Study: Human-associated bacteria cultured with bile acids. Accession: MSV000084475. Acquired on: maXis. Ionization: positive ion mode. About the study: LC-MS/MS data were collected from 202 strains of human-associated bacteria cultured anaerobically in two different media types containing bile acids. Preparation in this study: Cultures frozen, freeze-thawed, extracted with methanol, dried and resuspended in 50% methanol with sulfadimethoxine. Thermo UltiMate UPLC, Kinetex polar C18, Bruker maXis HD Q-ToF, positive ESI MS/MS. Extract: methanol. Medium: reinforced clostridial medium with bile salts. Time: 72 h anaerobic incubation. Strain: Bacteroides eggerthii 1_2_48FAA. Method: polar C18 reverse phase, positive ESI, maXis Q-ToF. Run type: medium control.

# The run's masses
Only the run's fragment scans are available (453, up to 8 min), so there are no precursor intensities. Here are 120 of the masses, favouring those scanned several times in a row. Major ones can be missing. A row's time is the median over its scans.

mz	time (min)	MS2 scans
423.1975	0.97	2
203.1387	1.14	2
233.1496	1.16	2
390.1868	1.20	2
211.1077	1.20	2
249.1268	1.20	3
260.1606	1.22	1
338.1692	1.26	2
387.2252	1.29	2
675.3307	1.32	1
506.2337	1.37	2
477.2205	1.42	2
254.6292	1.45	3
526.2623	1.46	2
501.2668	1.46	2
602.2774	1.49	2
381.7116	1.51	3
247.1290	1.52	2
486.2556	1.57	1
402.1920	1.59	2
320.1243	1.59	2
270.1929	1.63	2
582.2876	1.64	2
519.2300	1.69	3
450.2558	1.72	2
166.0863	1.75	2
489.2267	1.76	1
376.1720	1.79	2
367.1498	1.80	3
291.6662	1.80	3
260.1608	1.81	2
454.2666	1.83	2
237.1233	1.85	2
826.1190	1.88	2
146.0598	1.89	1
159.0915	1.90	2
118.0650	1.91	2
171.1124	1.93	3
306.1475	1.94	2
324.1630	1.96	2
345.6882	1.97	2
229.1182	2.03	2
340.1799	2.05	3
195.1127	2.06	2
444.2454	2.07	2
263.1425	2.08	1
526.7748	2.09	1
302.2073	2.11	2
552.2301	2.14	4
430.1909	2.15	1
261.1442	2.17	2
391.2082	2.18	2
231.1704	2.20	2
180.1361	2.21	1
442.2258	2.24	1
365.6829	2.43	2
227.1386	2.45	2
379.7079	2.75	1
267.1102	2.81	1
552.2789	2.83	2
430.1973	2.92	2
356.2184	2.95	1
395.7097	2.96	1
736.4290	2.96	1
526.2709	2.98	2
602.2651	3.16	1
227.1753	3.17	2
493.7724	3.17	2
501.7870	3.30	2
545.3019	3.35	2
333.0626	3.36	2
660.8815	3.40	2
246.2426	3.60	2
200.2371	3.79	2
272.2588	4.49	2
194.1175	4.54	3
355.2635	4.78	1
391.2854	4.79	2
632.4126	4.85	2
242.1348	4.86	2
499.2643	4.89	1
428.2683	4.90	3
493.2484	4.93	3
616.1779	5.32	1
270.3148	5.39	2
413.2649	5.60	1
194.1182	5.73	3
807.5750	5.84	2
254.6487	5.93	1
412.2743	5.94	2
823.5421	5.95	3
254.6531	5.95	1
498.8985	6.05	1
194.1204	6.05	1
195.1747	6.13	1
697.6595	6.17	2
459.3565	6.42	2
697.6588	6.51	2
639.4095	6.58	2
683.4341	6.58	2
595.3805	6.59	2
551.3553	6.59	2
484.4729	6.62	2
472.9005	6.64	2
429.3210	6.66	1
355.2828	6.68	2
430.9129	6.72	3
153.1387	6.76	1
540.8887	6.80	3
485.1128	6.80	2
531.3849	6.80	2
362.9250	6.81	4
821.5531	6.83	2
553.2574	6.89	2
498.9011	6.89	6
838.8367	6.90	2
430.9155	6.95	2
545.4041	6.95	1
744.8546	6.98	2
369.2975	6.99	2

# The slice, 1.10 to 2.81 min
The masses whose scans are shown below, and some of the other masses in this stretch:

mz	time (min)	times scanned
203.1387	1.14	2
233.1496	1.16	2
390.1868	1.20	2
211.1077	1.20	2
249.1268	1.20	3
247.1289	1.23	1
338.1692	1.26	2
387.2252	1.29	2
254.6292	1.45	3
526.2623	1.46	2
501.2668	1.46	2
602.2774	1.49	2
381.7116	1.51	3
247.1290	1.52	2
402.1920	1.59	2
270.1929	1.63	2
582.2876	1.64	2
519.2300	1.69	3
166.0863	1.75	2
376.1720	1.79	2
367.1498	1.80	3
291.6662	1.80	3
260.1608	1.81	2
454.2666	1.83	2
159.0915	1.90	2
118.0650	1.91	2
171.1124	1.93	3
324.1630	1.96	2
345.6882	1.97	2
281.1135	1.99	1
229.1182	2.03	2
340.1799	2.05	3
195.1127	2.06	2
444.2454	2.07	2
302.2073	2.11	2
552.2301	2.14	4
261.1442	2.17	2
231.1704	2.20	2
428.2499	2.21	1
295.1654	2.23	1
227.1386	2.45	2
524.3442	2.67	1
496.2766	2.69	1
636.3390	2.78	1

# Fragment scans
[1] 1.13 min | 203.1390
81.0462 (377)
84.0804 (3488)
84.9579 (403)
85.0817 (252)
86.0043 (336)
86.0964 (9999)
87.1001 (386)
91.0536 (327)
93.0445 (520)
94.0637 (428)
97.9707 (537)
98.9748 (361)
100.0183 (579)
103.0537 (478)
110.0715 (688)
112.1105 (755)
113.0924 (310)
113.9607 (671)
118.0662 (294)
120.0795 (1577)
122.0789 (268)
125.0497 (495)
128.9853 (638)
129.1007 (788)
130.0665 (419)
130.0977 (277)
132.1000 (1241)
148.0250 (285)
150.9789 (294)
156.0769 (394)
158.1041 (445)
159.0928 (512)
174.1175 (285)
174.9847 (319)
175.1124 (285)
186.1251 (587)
Likely formula C9H18N2O3 ([M+H]+, ion C9H19N2O3+). Confidence 0.82. Class: Carboxylic acids and derivatives.
Ranked candidates for C9H18N2O3 [M+H]+: 0.07 Ala-Ile, CCC(C)C(NC(=O)C(C)N)C(=O)O; 0.04 H-Beta-Ala-Leu-OH, CC(C)CC(NC(=O)CCN)C(=O)O; 0.04 Leu-ala, CC(C)CC(N)C(=O)NC(C)C(=O)O; 0.85 not listed
Peak formulas, by exact mass: 103.0537 C8H7+; 93.0445 C5H5N2+; 86.0964 C5H12N+; 84.0804 C5H10N+

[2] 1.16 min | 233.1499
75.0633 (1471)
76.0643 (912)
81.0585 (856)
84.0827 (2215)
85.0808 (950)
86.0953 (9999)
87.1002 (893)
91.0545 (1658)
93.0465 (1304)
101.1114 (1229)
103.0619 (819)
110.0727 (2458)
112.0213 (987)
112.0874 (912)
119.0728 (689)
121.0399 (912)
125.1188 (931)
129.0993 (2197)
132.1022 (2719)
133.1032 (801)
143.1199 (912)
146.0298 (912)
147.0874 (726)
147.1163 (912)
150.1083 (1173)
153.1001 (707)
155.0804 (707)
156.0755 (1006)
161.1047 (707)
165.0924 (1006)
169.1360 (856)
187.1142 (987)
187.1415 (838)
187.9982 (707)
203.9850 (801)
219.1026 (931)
Ion formula C10H21N2O4+; adduct and structure open. A better scan would help confirm this.

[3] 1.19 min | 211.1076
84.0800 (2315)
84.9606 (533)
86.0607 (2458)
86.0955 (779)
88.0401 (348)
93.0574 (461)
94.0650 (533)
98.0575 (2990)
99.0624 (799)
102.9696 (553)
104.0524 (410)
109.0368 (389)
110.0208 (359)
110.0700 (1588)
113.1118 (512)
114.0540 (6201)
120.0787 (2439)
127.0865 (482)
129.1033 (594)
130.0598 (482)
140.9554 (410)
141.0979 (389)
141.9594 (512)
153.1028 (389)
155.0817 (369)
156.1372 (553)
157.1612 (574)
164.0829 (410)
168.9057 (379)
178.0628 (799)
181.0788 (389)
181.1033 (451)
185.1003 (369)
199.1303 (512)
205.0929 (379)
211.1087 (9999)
Best ion formula, uncertain: C10H15N2O3+. Confidence 0.55.
Ranked candidates for C10H14N2O3 [M+H]+: 0.07 Cyclic-Pro-hyp, O=C1C2CC(O)CN2C(=O)C2CCCN12; 0.03 NC1C=CCC2CCC(C(=O)O)N2C1=O; 0.90 not listed
Peak formulas, by exact mass: 211.1087 C10H15N2O3+ (precursor); 178.0628 C10H10O3+•; 155.0817 C7H11N2O2+; 153.1028 C8H13N2O+; 127.0865 C6H11N2O+; 114.0540 C5H8NO2+; 94.0650 C6H8N+; 88.0401 C3H6NO2+; 86.0955 C5H12N+; 86.0607 C4H8NO+; 84.0800 C5H10N+

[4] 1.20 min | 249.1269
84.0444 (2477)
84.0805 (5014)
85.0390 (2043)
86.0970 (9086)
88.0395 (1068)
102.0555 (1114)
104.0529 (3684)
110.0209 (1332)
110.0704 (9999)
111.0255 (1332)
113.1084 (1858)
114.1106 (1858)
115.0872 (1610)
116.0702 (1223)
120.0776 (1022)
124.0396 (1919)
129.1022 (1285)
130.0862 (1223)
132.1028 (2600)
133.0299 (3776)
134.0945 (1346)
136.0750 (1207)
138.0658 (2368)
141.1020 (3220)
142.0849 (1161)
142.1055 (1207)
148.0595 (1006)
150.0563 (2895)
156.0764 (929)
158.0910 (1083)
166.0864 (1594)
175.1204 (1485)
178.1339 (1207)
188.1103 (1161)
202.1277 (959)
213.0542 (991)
Best ion formula, uncertain: C10H21N2O3S+. Confidence 0.58. Class: Carboxylic acids and derivatives.
Peak formulas, by exact mass: 188.1103 C9H18NOS+; 166.0864 C9H12NO2+; 141.1020 C7H13N2O+; 136.0750 C8H10NO+; 132.1028 C6H14NO2+; 130.0862 C6H12NO2+; 129.1022 C6H13N2O+; 124.0396 C6H6NO2+; 116.0702 C5H10NO2+; 115.0872 C5H11N2O+; 111.0255 C6H7S+; 104.0529 C4H10NS+; 102.0555 C4H8NO2+; 88.0395 C3H6NO2+; 86.0970 C5H12N+; 85.0390 C3H5N2O+; 84.0805 C5H10N+; 84.0444 C4H6NO+

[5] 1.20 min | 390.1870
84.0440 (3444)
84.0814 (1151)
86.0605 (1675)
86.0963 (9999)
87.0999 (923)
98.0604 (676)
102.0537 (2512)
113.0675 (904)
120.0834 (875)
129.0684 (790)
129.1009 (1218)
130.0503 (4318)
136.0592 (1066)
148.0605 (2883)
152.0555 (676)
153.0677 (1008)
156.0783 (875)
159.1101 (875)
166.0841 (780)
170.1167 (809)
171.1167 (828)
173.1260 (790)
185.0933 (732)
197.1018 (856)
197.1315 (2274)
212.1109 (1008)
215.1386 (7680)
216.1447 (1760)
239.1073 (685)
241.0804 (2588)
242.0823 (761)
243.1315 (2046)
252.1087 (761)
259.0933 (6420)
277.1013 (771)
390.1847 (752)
[M+H]+ of C16H27N3O8; a weak lead is Glu-Leu-Glu, CC(C)CC(NC(=O)C(N)CCC(=O)O)C(=O)NC(CCC(=O)O)C(=O)O or something close to it. Confidence 0.50. Class: Polypeptides.
Peak formulas, by exact mass: 390.1847 C16H28N3O8+ (precursor); 259.0933 C10H15N2O6+; 252.1087 C9H18NO7+; 215.1386 C10H19N2O3+; 197.1315 C15H17+; 197.1018 C7H17O6+; 171.1167 C13H15+; 170.1167 C9H16NO2+; 152.0555 C4H10NO5+; 148.0605 C5H10NO4+; 130.0503 C5H8NO3+; 98.0604 C5H8NO+; 86.0963 C5H12N+; 86.0605 C4H8NO+; 84.0814 C5H10N+; 84.0440 C4H6NO+

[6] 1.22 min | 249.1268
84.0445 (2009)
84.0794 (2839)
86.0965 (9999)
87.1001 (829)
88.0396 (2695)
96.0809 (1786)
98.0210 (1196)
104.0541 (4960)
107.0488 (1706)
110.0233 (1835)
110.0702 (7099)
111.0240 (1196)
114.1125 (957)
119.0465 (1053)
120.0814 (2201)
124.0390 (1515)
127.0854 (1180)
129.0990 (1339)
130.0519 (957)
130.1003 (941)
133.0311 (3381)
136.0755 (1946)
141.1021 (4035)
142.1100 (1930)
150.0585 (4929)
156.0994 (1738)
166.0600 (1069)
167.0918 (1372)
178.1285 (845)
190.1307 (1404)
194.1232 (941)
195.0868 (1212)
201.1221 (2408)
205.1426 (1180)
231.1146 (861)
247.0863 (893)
Best ion formula, uncertain: C10H21N2O3S+. Confidence 0.58. Class: Carboxylic acids and derivatives.
Peak formulas, by exact mass: 201.1221 C9H17N2O3+; 150.0585 C5H12NO2S+; 141.1021 C7H13N2O+; 136.0755 C8H10NO+; 133.0311 C5H9O2S+; 124.0390 C6H6NO2+; 120.0814 C8H10N+; 110.0233 C5H4NO2+; 107.0488 C7H7O+; 96.0809 C6H10N+; 88.0396 C3H6NO2+; 86.0965 C5H12N+; 84.0445 C4H6NO+

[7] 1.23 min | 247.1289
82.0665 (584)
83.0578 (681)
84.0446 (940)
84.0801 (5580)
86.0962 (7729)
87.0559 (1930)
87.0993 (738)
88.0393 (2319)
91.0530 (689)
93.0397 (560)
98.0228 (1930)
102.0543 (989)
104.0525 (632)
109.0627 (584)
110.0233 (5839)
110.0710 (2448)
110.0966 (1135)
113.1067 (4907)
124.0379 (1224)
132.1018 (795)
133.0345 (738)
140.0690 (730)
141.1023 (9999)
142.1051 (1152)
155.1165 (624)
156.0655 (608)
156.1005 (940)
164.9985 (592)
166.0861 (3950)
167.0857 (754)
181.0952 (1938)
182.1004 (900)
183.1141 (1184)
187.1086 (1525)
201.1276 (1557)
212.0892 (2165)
[M+H]+ of C10H18N2O5; a weak lead is aspartylleucine, CC(C)CC(NC(=O)C(N)CC(=O)O)C(=O)O or something close to it. Confidence 0.57. Class: Carboxylic acids and derivatives.
Peak formulas, by exact mass: 187.1086 C8H15N2O3+; 166.0861 C9H12NO2+; 156.0655 C7H10NO3+; 141.1023 C7H13N2O+; 132.1018 C6H14NO2+; 113.1067 C6H13N2+; 110.0966 C7H12N+; 110.0233 C5H4NO2+; 102.0543 C4H8NO2+; 98.0228 C4H4NO2+; 88.0393 C3H6NO2+; 87.0559 C3H7N2O+; 86.0962 C5H12N+; 84.0801 C5H10N+; 84.0446 C4H6NO+

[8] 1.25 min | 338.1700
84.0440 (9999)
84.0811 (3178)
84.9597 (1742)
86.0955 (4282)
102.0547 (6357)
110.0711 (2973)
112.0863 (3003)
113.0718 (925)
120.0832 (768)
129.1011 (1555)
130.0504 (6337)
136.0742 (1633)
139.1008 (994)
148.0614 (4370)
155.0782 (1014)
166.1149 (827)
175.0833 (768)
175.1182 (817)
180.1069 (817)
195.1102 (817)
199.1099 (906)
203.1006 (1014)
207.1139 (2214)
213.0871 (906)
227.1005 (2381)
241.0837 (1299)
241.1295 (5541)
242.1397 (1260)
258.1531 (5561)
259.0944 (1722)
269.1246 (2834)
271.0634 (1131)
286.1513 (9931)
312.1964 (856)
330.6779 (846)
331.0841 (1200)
Best ion formula, uncertain: C16H24N3O5+. The call may need more than this one scan. Confidence 0.64.
Peak formulas, by exact mass: 286.1513 C13H22N2O5+•; 269.1246 C13H19NO5+•; 259.0944 C13H13N3O3+•; 242.1397 C12H20NO4+; 241.1295 C12H19NO4+•; 241.0837 C13H11N3O2+•; 213.0871 C9H13N2O4+; 207.1139 C11H15N2O2+; 130.0504 C5H8NO3+; 113.0718 C5H9N2O+; 112.0863 C5H10N3+; 110.0711 C5H8N3+; 102.0547 C4H8NO2+; 86.0955 C5H12N+; 84.0811 C5H10N+; 84.0440 C4H6NO+

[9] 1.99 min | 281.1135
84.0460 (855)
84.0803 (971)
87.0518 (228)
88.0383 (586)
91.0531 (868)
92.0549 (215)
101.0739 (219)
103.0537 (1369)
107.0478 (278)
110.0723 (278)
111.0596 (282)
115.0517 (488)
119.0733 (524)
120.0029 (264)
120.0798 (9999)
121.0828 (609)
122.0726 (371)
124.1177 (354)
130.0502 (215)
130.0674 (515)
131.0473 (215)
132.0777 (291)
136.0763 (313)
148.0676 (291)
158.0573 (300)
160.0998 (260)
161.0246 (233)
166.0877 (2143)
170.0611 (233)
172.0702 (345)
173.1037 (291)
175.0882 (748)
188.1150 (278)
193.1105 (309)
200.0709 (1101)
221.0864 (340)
Asp-Phe, NC(CC(=O)O)C(=O)NC(Cc1ccccc1)C(=O)O or a close isomer (C13H16N2O5, [M+H]+). Confidence 0.94. Class: Carboxylic acids and derivatives.
Peak formulas, by exact mass: 200.0709 C12H10NO2+; 120.0798 C8H10N+; 103.0537 C8H7+; 84.0803 C5H10N+

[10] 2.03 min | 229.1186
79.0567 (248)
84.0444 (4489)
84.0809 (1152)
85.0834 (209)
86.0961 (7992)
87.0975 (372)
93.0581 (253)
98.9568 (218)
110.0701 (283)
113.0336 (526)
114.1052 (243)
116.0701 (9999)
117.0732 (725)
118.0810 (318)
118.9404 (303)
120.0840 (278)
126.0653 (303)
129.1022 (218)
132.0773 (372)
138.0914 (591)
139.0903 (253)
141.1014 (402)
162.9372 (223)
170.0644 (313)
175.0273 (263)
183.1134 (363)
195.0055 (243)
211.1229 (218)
Ion formula C10H17N2O4+; adduct and structure open. Confidence 1.00. Class: Carboxylic acids and derivatives.
Peak formulas, by exact mass: 141.1014 C7H13N2O+; 138.0914 C8H12NO+; 116.0701 C5H10NO2+; 113.0336 C4H5N2O2+; 86.0961 C5H12N+; 84.0809 C5H10N+; 84.0444 C4H6NO+

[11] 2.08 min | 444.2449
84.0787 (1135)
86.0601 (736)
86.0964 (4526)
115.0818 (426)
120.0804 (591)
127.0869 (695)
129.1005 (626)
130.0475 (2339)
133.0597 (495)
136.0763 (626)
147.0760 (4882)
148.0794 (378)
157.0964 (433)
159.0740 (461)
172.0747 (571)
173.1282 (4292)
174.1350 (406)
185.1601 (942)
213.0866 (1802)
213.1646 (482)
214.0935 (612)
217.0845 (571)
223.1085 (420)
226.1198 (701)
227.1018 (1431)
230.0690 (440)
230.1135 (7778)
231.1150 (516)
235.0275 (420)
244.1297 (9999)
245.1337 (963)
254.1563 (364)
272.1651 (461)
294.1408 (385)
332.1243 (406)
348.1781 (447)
Likely formula C19H33N5O7 ([M+H]+, ion C19H34N5O7+). Confidence 0.93.
Peak formulas, by exact mass: 348.1781 C14H26N3O7+; 272.1651 C17H22NO2+; 244.1297 C10H18N3O4+; 230.1135 C9H16N3O4+; 227.1018 C10H15N2O4+; 223.1085 C11H15N2O3+; 214.0935 C7H12N5O3+; 213.1646 C16H21+; 213.0866 C9H13N2O4+; 174.1350 C6H16N5O+; 173.1282 C8H17N2O2+; 157.0964 C7H13N2O2+; 147.0760 C5H11N2O3+; 136.0763 C8H10NO+; 127.0869 C6H11N2O+; 120.0804 C8H10N+; 86.0964 C5H12N+; 86.0601 C4H8NO+

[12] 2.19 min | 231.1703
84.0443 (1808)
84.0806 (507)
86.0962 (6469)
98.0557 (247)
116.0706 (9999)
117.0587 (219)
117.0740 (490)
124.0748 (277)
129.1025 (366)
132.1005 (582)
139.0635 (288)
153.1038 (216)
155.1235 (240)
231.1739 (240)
Likely formula C11H22N2O3 ([M+H]+, ion C11H23N2O3+). Confidence 0.94.
Peak formulas, by exact mass: 116.0706 C5H10NO2+; 86.0962 C5H12N+; 84.0806 C5H10N+; 84.0443 C4H6NO+

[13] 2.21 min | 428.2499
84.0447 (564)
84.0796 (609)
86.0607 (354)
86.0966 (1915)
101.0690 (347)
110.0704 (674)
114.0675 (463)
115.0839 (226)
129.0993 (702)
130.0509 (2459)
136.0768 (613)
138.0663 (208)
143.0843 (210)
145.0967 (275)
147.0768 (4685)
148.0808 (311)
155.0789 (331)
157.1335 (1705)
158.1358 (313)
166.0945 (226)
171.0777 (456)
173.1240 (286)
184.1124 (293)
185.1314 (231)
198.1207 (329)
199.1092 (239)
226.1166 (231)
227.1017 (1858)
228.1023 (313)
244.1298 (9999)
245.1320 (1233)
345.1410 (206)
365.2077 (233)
Likely formula C19H33N5O6 ([M+H]+, ion C19H34N5O6+). Confidence 0.96. Class: Polypeptides.
Ranked candidates for C19H33N5O6 [M+H]+: 0.13 CCC(C)C(NC(=O)C(C)N)C(=O)N1CCCC1C(=O)NC(CCC(N)=O)C(=O)O (in silico); 0.08 CC(C)CC(NC(=O)C(C)N)C(=O)N1CCCC1C(=O)NC(CCC(N)=O)C(=O)O (in silico); 0.79 not listed
Peak formulas, by exact mass: 244.1298 C10H18N3O4+; 227.1017 C10H15N2O4+; 157.1335 C8H17N2O+; 147.0768 C5H11N2O3+; 110.0704 C5H8N3+; 86.0966 C5H12N+; 84.0447 C4H6NO+

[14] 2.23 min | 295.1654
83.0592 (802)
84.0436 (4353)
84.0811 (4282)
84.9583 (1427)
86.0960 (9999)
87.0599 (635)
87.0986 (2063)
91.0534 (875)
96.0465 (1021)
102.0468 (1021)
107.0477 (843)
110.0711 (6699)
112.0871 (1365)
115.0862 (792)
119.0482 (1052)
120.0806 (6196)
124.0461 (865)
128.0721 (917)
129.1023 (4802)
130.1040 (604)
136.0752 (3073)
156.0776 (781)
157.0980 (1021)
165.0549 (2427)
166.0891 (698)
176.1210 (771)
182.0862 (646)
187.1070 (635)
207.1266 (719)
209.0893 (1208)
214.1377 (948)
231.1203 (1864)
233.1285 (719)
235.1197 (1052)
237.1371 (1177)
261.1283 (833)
Likely formula C15H22N2O4 ([M+H]+, ion C15H23N2O4+). Confidence 0.91.
Ranked candidates for C15H22N2O4 [M+H]+: 0.20 H-Leu-Tyr-OH, CC(C)CC(N)C(=O)NC(Cc1ccc(O)cc1)C(=O)O; 0.04 Ile-Tyr, CCC(C)C(N)C(=O)NC(Cc1ccc(O)cc1)C(=O)O; 0.76 not listed
Peak formulas, by exact mass: 237.1371 C13H19NO3+•; 235.1197 C13H17NO3+•; 233.1285 C13H17N2O2+; 187.1070 C8H15N2O3+; 165.0549 C9H9O3+; 157.0980 C7H13N2O2+; 136.0752 C8H10NO+; 129.1023 C6H13N2O+; 120.0806 C8H10N+; 119.0482 C8H7O+; 115.0862 C5H11N2O+; 102.0468 C8H6+•; 91.0534 C7H7+; 86.0960 C5H12N+; 84.0811 C5H10N+; 84.0436 C4H6NO+

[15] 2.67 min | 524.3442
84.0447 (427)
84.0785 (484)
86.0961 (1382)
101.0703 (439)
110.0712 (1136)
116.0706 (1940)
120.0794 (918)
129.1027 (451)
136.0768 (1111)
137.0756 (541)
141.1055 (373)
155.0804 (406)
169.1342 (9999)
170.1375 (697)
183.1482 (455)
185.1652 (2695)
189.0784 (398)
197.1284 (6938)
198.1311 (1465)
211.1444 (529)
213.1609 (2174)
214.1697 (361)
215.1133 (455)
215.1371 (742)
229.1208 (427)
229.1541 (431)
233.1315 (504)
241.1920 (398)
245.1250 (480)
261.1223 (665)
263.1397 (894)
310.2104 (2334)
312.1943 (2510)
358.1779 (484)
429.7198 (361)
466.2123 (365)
Likely formula C26H45N5O6 ([M+H]+, ion C26H46N5O6+). Confidence 0.95. Class: Polypeptides.
Ranked candidates for C26H45N5O6 [M+H]+: 0.45 CC(C)CC(NC(=O)C(N)C(C)C)C(=O)N1CCCC1C(=O)NC(C(=O)N1CCCC1C(=O)O)C(C)C; 0.05 CCC(C)C(NC(=O)C(N)C(C)C)C(=O)N1CCCC1C(=O)NC(C(=O)N1CCCC1C(=O)O)C(C)C (in silico); 0.50 not listed
Peak formulas, by exact mass: 312.1943 C17H28O5+•; 263.1397 C14H19N2O3+; 261.1223 C14H17N2O3+; 245.1250 C9H17N4O4+; 233.1315 C18H17+; 229.1541 C11H21N2O3+; 215.1133 C8H15N4O3+; 213.1609 C11H21N2O2+; 211.1444 C11H19N2O2+; 197.1284 C10H17N2O2+; 185.1652 C10H21N2O+; 183.1482 C10H19N2O+; 169.1342 C9H17N2O+; 129.1027 C6H13N2O+; 116.0706 C5H10NO2+; 110.0712 C5H8N3+; 101.0703 C4H9N2O+; 86.0961 C5H12N+; 84.0447 C4H6NO+

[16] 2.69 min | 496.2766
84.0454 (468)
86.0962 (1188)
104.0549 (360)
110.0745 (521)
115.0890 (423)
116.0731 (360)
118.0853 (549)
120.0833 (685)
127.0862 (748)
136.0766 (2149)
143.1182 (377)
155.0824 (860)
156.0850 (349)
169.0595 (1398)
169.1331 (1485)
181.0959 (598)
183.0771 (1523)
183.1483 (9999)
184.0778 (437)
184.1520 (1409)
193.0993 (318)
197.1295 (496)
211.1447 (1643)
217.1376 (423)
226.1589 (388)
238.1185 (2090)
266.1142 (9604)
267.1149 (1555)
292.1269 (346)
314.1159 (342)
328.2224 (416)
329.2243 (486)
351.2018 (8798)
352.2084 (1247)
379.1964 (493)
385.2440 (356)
Likely formula C23H37N5O7 ([M+H]+, ion C23H38N5O7+). Confidence 0.95. Class: Polypeptides.
Ranked candidates for C23H37N5O7 [M+H]+: 0.15 CCC(C)C(NC(=O)C1CCCN1C(=O)CNC(=O)C1CCC(=O)N1)C(=O)NC(C(=O)O)C(C)C (in silico); 0.04 CC(C)CC(NC(=O)C1CCCN1C(=O)CNC(=O)C1CCC(=O)N1)C(=O)NC(C(=O)O)C(C)C (in silico); 0.81 not listed
Peak formulas, by exact mass: 379.1964 C18H27N4O5+; 352.2084 C14H30N3O7+; 351.2018 C17H27N4O4+; 328.2224 C16H30N3O4+; 266.1142 C12H16N3O4+; 238.1185 C11H16N3O3+; 211.1447 C11H19N2O2+; 197.1295 C10H17N2O2+; 183.1483 C10H19N2O+; 183.0771 C8H11N2O3+; 169.1331 C9H17N2O+; 169.0595 C5H7N5O2+•; 155.0824 C7H11N2O2+; 136.0766 C8H10NO+; 127.0862 C6H11N2O+; 86.0962 C5H12N+; 84.0454 C4H6NO+

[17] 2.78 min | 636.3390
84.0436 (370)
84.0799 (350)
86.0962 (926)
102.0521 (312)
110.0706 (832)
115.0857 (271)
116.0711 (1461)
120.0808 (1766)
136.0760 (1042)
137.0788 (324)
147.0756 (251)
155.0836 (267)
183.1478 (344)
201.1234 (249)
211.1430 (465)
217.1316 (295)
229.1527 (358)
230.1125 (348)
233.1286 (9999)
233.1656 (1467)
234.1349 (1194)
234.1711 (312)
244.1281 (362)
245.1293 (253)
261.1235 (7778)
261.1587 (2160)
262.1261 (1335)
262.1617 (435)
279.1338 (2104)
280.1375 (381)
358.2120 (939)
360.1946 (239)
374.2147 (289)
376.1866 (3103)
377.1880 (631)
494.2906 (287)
Likely formula C34H45N5O7 ([M+H]+, ion C34H46N5O7+). Confidence 0.98.
Ranked candidates for C34H45N5O7 [M+H]+: 0.07 CCC(C)C(NC(=O)C(N)Cc1ccccc1)C(=O)N1CCCC1C(=O)NC(Cc1ccc(O)cc1)C(=O)N1CCCC1C(=O)O (in silico); 0.05 CC(C)CC(NC(=O)C(N)Cc1ccccc1)C(=O)N1CCCC1C(=O)NC(Cc1ccc(O)cc1)C(=O)N1CCCC1C(=O)O (in silico); 0.88 not listed
Peak formulas, by exact mass: 376.1866 C19H26N3O5+; 358.2120 C20H28N3O3+; 279.1338 C14H19N2O4+; 261.1587 C15H21N2O2+; 261.1235 C14H17N2O3+; 233.1656 C14H21N2O+; 233.1286 C13H17N2O2+; 136.0760 C8H10NO+; 120.0808 C8H10N+; 116.0711 C5H10NO2+; 110.0706 C5H8N3+; 86.0962 C5H12N+

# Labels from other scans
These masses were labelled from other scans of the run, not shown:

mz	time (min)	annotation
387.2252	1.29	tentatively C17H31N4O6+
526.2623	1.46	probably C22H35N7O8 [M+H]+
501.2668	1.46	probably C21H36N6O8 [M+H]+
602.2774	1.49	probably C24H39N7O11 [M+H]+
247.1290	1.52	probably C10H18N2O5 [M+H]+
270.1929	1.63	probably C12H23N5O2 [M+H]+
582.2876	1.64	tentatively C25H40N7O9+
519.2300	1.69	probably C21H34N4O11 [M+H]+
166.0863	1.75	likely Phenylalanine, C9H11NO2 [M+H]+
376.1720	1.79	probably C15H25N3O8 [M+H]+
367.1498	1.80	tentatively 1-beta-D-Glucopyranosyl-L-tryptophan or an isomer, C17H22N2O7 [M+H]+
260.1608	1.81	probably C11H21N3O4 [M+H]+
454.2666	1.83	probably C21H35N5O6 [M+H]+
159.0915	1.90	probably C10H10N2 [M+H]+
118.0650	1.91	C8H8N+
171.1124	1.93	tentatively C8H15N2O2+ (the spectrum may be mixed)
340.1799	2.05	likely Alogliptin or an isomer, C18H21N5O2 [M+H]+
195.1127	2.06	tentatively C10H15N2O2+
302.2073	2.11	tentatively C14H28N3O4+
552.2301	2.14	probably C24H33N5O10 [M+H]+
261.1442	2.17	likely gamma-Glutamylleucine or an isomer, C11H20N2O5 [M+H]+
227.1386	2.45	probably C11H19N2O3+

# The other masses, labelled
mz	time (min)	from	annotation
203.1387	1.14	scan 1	probably C9H18N2O3 [M+H]+
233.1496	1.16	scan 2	probably C10H21N2O4+
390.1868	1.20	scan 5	tentatively Glu-Leu-Glu or an isomer, C16H27N3O8 [M+H]+
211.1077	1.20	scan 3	tentatively C10H15N2O3+
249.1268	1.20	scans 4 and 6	tentatively C10H21N2O3S+
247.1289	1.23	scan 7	tentatively aspartylleucine or an isomer, C10H18N2O5 [M+H]+
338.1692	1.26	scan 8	tentatively C16H24N3O5+
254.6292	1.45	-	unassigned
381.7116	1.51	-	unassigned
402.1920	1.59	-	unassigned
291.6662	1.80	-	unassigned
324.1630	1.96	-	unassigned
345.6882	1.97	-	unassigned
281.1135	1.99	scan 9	Asp-Phe or an isomer, C13H16N2O5 [M+H]+
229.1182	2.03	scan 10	C10H17N2O4+
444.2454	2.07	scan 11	probably C19H33N5O7 [M+H]+
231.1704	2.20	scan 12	probably C11H22N2O3 [M+H]+
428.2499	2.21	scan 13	probably C19H33N5O6 [M+H]+
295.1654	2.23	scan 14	probably C15H22N2O4 [M+H]+
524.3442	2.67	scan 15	probably C26H45N5O6 [M+H]+
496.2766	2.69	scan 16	probably C23H37N5O7 [M+H]+
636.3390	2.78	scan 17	probably C34H45N5O7 [M+H]+